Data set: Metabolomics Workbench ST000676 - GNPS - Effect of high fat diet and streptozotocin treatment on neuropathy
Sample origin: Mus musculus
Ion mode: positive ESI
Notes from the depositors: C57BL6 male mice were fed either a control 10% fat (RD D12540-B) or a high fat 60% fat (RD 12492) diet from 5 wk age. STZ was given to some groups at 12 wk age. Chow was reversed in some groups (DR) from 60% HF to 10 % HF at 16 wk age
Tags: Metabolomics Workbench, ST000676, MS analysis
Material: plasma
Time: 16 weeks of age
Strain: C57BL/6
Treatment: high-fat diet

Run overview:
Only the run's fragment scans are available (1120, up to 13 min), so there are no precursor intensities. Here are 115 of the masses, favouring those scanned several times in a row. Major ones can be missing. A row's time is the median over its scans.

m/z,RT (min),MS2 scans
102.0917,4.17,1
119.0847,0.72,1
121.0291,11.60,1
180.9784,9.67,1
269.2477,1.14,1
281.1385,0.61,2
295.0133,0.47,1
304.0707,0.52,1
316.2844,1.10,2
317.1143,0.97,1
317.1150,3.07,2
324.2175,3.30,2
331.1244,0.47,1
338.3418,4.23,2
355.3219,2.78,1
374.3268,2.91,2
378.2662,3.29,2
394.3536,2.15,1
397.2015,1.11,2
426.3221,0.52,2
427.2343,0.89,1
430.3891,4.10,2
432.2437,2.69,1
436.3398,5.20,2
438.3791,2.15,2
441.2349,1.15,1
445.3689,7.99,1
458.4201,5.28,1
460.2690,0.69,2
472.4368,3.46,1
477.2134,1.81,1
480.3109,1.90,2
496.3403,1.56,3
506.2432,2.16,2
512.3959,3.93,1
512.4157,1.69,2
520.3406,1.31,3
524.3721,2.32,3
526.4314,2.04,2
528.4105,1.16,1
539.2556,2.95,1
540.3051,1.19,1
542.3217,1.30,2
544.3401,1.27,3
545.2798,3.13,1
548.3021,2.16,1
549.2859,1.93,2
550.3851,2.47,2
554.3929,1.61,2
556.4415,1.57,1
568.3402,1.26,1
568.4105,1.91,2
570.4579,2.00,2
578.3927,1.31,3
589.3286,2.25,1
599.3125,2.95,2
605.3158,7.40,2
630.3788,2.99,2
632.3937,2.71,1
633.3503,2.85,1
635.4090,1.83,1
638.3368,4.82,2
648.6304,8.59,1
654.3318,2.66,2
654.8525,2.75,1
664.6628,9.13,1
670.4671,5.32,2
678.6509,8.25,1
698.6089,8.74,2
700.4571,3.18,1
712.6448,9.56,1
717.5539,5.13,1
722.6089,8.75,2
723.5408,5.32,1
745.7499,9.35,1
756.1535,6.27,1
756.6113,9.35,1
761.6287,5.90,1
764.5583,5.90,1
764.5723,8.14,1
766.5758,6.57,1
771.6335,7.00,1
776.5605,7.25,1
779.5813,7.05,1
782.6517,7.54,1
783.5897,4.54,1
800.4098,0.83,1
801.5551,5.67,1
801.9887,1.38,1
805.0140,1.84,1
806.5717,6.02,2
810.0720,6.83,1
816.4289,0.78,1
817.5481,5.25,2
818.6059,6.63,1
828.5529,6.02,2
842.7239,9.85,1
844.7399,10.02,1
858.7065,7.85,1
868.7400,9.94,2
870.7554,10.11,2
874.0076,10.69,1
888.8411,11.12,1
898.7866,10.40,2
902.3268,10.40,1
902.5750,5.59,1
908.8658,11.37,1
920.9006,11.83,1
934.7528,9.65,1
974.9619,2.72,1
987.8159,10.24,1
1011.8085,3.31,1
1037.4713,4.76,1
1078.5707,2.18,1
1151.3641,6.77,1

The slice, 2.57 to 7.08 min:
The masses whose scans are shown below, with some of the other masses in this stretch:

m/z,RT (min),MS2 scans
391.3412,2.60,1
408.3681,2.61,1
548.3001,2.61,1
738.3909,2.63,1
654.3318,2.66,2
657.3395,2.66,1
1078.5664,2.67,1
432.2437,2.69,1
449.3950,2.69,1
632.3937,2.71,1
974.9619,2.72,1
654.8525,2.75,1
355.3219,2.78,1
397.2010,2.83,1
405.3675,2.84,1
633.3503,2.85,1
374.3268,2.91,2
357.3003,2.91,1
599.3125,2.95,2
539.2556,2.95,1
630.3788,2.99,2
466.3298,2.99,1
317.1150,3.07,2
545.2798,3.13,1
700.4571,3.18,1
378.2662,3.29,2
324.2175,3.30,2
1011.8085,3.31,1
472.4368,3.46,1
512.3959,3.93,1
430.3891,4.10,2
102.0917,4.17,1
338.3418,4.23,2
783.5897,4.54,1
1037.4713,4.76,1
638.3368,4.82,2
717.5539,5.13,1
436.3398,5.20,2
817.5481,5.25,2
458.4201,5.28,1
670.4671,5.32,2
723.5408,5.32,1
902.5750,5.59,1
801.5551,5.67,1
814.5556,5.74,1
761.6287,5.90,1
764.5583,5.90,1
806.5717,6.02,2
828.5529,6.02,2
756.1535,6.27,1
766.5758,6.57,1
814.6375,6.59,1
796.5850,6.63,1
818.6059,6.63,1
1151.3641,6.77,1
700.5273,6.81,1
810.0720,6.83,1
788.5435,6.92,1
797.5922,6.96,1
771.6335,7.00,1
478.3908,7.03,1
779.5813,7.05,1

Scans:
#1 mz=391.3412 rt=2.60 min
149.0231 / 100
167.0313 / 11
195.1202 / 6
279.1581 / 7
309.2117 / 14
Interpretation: Ion formula probably C22H47O5+. Another ion of the same compound would help confirm this.

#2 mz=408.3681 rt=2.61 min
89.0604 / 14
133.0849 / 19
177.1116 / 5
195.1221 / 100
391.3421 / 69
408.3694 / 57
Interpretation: [M+NH4]+ of C22H46O5; a weak lead is 2-[2-[2-(2-tetradecoxyethoxy)ethoxy]ethoxy]ethanol, CCCCCCCCCCCCCCOCCOCCOCCOCCO or something close to it. (p = 0.51).
Annotated peaks:
  195.1221: C8H19O5+
  391.3421: C22H47O5+ (NH3 lost)
  408.3694: C22H50NO5+ precursor

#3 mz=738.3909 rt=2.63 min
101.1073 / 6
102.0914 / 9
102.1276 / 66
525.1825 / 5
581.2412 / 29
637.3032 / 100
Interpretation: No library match. No confident formula. Fragments with one fitting formula: 102.1276 C6H16N+, 101.1073 C5H13N2+.

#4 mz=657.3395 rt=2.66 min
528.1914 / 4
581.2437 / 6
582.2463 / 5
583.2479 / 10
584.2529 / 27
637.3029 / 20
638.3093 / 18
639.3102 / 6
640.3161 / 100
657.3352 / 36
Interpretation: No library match. Candidate ion formulas, none certain: C32H53N2O10S+ 0.11; C39H44F3N4O2+ 0.11.

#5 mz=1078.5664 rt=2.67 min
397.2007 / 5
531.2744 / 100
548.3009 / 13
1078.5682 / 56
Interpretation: Ion formula probably C66H80NO12+. Another ion of the same compound would help confirm this. Much of the strong signal is not assigned to this ion.

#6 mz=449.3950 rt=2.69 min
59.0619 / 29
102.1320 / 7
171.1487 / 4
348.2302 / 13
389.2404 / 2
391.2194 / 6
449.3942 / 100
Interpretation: Ion formula probably C24H53N2O5+. Another ion of the same compound would help confirm this.

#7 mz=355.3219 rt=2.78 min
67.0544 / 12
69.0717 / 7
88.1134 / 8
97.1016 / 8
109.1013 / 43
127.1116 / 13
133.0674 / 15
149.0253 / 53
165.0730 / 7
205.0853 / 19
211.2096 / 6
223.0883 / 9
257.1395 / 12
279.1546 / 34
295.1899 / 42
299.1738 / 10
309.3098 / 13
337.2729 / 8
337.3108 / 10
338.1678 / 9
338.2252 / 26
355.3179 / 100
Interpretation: Ion formula probably C22H43O3+.

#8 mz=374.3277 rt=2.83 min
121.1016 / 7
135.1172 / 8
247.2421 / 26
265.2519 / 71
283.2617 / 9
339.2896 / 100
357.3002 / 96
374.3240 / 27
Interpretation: Lipid MG 18:1 (C21H40O4, [M+NH4]+); chains and positions are not fixed. (p = 0.91).
Annotated peaks:
  121.1016: C9H13+
  135.1172: C10H15+
  247.2421: C18H31+
  265.2519: C18H33O+
  283.2617: C18H35O2+ (C3H9NO2 lost)
  339.2896: C21H39O3+ (H2O + NH3 lost)
  357.3002: C21H41O4+ (NH3 lost)
  374.3240: C21H44NO4+ precursor

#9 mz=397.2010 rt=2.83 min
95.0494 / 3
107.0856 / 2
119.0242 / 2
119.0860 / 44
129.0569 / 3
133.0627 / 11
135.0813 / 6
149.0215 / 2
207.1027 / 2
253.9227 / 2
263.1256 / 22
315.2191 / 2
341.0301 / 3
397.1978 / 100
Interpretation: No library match. No confident formula. Fragments with one fitting formula: 135.0813 C9H11O+, 119.0860 C9H11+.

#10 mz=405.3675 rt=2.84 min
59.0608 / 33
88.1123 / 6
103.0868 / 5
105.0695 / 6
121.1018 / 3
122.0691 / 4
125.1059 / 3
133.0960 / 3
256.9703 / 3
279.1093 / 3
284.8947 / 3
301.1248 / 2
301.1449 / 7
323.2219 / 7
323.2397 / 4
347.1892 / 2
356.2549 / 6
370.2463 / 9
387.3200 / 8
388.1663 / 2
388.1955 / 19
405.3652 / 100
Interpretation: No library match. No confident formula. Fragments with one fitting formula: 133.0960 C5H13N2O2+, 121.1018 C9H13+, 105.0695 C8H9+, 103.0868 C4H11N2O+, 88.1123 C5H14N+, 59.0608 C2H7N2+.

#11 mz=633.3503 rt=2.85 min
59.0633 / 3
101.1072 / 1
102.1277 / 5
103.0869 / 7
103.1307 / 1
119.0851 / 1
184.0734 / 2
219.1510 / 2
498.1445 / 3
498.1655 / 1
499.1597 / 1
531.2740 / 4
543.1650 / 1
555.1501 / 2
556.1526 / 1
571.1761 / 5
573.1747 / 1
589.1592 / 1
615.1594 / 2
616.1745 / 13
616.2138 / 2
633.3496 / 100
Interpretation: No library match. No confident formula. Fragments with one fitting formula: 119.0851 C9H11+, 103.0869 C4H11N2O+, 102.1277 C6H16N+, 101.1072 C5H13N2+.

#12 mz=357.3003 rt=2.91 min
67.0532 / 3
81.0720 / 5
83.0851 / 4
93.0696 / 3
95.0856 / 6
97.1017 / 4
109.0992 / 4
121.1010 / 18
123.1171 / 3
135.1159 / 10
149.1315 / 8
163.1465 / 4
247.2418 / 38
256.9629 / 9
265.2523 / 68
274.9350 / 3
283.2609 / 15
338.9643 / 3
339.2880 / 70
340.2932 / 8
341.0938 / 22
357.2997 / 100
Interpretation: Elutes with scan 8, and the two masses fit one molecule, C21H40O4, as [M+NH4]+ there and [M+H]+ here. Lipid MG 18:1 (C21H40O4, [M+H]+); chains and positions are not fixed. (p = 0.95).
Annotated peaks:
  67.0532: C5H7+
  83.0851: C6H11+
  93.0696: C7H9+
  95.0856: C7H11+
  97.1017: C7H13+
  121.1010: C9H13+
  123.1171: C9H15+
  135.1159: C10H15+
  149.1315: C11H17+
  247.2418: C18H31+
  265.2523: C18H33O+ (C3H8O3 lost)
  339.2880: C21H39O3+ (H2O lost)
  357.2997: C21H41O4+ precursor

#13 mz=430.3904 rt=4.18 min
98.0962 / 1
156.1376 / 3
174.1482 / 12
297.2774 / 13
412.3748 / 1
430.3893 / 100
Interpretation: C25H52NO4+; most likely C25H51NO4 as [M+H]+. No structure assigned. (p = 0.98). Likely class: Fatty Acyls.
Annotated peaks:
  98.0962: C6H12N+
  156.1376: C9H18NO+
  174.1482: C9H20NO2+
  297.2774: C19H37O2+
  430.3893: C25H52NO4+ precursor
Chance of each structure for C25H51NO4 [M+H]+:
  CCCCCCCCCCCCCCCC(=O)OC(C)CN(CC(C)O)CC(C)O (in silico), p=17%
  not listed, p=83%

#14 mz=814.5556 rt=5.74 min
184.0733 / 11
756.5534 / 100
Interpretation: Probably PS 36:0, C42H82NO10P, as [M+Na]+. Another ion of the same compound would help confirm this. (p = 0.86)

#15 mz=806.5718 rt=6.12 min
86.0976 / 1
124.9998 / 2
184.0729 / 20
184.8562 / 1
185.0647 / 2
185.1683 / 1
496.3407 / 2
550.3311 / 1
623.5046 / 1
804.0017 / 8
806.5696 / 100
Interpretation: PC 38:6, C46H80NO8P, [M+H]+; phosphatidylcholine by its class-specific fragments. Only the total of carbons and double bonds is known.
Annotated peaks:
  124.9998: C2H6O4P+
  184.0729: C5H15NO4P+
  550.3311: C30H49NO6P+
  806.5696: C46H81NO8P+ precursor

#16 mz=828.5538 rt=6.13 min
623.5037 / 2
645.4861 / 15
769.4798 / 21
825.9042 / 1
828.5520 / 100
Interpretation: Appears at about the same time as scan 15, and together they fit one molecule, C46H80NO8P, as [M+H]+ there and [M+Na]+ here. That would make the ion C46H80NNaO8P+.
Annotated peaks:
  769.4798: C43H71NaO8P+ (C3H9N lost)
  828.5520: C46H80NNaO8P+ precursor

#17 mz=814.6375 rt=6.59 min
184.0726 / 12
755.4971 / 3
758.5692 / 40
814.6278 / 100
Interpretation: Ion formula probably C46H89NO8P+. (p = 0.65).
Annotated peaks:
  184.0726: C5H15NO4P+
  758.5692: C42H81NO8P+ (C4H8 lost)
  814.6278: C46H89NO8P+ precursor

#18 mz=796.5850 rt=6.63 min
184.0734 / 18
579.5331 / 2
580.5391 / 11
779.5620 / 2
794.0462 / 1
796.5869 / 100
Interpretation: Ion formula probably C45H83NO8P+. (p = 0.65).
Annotated peaks:
  184.0734: C5H15NO4P+
  579.5331: C37H71O4+
  779.5620: C45H80O8P+ (NH3 lost)
  796.5869: C45H83NO8P+ precursor

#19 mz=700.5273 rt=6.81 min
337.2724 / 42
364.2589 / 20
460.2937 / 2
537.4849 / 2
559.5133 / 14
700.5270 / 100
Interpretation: A weak lead: PE O-34:3, C39H74NO7P, [M+H]+. (p = 0.57).
Annotated peaks:
  337.2724: C21H37O3+
  364.2589: C18H39NO4P+
  537.4849: C34H65O4+
  700.5270: C39H75NO7P+ precursor

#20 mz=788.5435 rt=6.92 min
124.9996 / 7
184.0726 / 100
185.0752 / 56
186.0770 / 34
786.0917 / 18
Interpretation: Probably PS 36:2, C42H78NO10P, as [M+H]+. (p = 0.82).
Annotated peaks:
  124.9996: C2H6O4P+
  184.0726: C5H15NO4P+
  186.0770: C8H12NO4+

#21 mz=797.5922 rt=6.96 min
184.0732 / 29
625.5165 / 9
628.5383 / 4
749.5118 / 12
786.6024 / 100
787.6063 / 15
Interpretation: Ion formula probably C45H83NO8P+. What was isolated is the M+1 isotope of that ion.

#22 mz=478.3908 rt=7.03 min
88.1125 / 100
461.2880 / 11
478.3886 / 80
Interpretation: Ion formula probably C29H52NO4+. (p = 0.83). Likely class: Steroids and steroid derivatives. A better scan would help confirm this.
Annotated peaks:
  88.1125: C5H14N+
  478.3886: C29H52NO4+ precursor

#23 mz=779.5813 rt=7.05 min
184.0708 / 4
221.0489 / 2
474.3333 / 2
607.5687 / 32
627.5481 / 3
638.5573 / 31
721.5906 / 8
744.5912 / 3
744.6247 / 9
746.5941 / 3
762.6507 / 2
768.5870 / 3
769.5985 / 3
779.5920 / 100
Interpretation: Ion formula probably C42H84O10P+. Another ion of the same compound would help confirm this.

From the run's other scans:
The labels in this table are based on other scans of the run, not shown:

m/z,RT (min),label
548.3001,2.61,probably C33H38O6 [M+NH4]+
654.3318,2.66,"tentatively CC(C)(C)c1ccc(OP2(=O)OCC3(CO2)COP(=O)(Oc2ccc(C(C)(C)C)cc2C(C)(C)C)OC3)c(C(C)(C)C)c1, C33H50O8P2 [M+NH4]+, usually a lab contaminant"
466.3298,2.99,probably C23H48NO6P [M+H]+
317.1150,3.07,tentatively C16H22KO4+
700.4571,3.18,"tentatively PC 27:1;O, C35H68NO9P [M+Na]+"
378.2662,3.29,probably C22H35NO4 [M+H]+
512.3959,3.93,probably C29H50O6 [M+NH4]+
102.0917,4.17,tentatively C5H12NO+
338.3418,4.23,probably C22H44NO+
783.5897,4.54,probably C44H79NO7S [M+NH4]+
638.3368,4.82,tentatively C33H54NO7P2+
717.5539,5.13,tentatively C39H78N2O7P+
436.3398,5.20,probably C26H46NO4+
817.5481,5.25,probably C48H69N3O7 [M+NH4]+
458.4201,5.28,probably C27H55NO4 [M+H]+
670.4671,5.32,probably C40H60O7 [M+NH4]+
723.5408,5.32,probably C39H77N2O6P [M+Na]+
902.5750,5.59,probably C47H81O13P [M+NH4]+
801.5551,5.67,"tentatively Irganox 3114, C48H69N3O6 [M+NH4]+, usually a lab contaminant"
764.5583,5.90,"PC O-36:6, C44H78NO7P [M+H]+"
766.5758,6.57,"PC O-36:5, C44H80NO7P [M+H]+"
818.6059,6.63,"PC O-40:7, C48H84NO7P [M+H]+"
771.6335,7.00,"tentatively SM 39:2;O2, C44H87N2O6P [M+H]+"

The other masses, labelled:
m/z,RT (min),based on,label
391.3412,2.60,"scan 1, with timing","probably [M+H]+ of the molecule that gives 408.3681 (C22H46O5), usually a lab contaminant"
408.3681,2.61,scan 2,"tentatively 2-[2-[2-(2-tetradecoxyethoxy)ethoxy]ethoxy]ethanol or an isomer, C22H46O5 [M+NH4]+, usually a lab contaminant"
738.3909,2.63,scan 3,no label
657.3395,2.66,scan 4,no label
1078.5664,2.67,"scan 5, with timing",probably [2M+NH4]+ of the molecule that gives 548.3001 (C33H38O6)
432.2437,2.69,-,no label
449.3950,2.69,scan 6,tentatively C24H53N2O5+
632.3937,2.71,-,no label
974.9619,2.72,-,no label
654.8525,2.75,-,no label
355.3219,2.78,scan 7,tentatively C22H43O3+
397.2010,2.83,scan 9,no label
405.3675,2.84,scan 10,no label
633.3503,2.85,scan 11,no label
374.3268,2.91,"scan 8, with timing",probably [M+NH4]+ of the molecule that gives 357.3003 (MG 18:1)
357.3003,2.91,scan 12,"MG 18:1, C21H40O4 [M+H]+"
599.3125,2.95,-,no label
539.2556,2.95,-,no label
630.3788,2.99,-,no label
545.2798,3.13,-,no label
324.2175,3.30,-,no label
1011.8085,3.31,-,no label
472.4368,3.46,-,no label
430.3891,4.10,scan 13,probably C25H51NO4 [M+H]+
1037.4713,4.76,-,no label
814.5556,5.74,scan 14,"likely PS 36:0, C42H82NO10P [M+Na]+"
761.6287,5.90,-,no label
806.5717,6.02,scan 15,"PC 38:6, C46H80NO8P [M+H]+"
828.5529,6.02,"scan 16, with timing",probably [M+Na]+ of the molecule that gives 806.5717 (PC 38:6)
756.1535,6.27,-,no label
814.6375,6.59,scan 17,tentatively C46H89NO8P+
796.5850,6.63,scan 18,tentatively C45H83NO8P+
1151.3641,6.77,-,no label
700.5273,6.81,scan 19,"tentatively PE O-34:3, C39H74NO7P [M+H]+"
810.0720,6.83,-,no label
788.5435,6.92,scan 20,"likely PS 36:2, C42H78NO10P [M+H]+"
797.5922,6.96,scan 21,perhaps an isotope peak of C45H83NO8P+
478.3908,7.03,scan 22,tentatively C29H52NO4+
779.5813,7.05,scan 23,tentatively C42H84O10P+

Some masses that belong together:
- At 2.61 min, 2 masses probably come from one molecule, tentatively 2-[2-[2-(2-tetradecoxyethoxy)ethoxy]ethoxy]ethanol or an isomer (C22H46O5), usually a lab contaminant: 408.3681 [M+NH4]+ and 391.3412 [M+H]+.
- At 2.61 min, 2 masses probably come from one molecule, C33H38O6: 548.3001 [M+NH4]+ and 1078.5664 [2M+NH4]+.
- At 2.91 min, 2 masses probably come from one molecule, MG 18:1 (C21H40O4): 357.3003 [M+H]+ and 374.3268 [M+NH4]+.
- At 6.02 min, 2 masses probably come from one molecule, PC 38:6 (C46H80NO8P): 806.5717 [M+H]+ and 828.5529 [M+Na]+.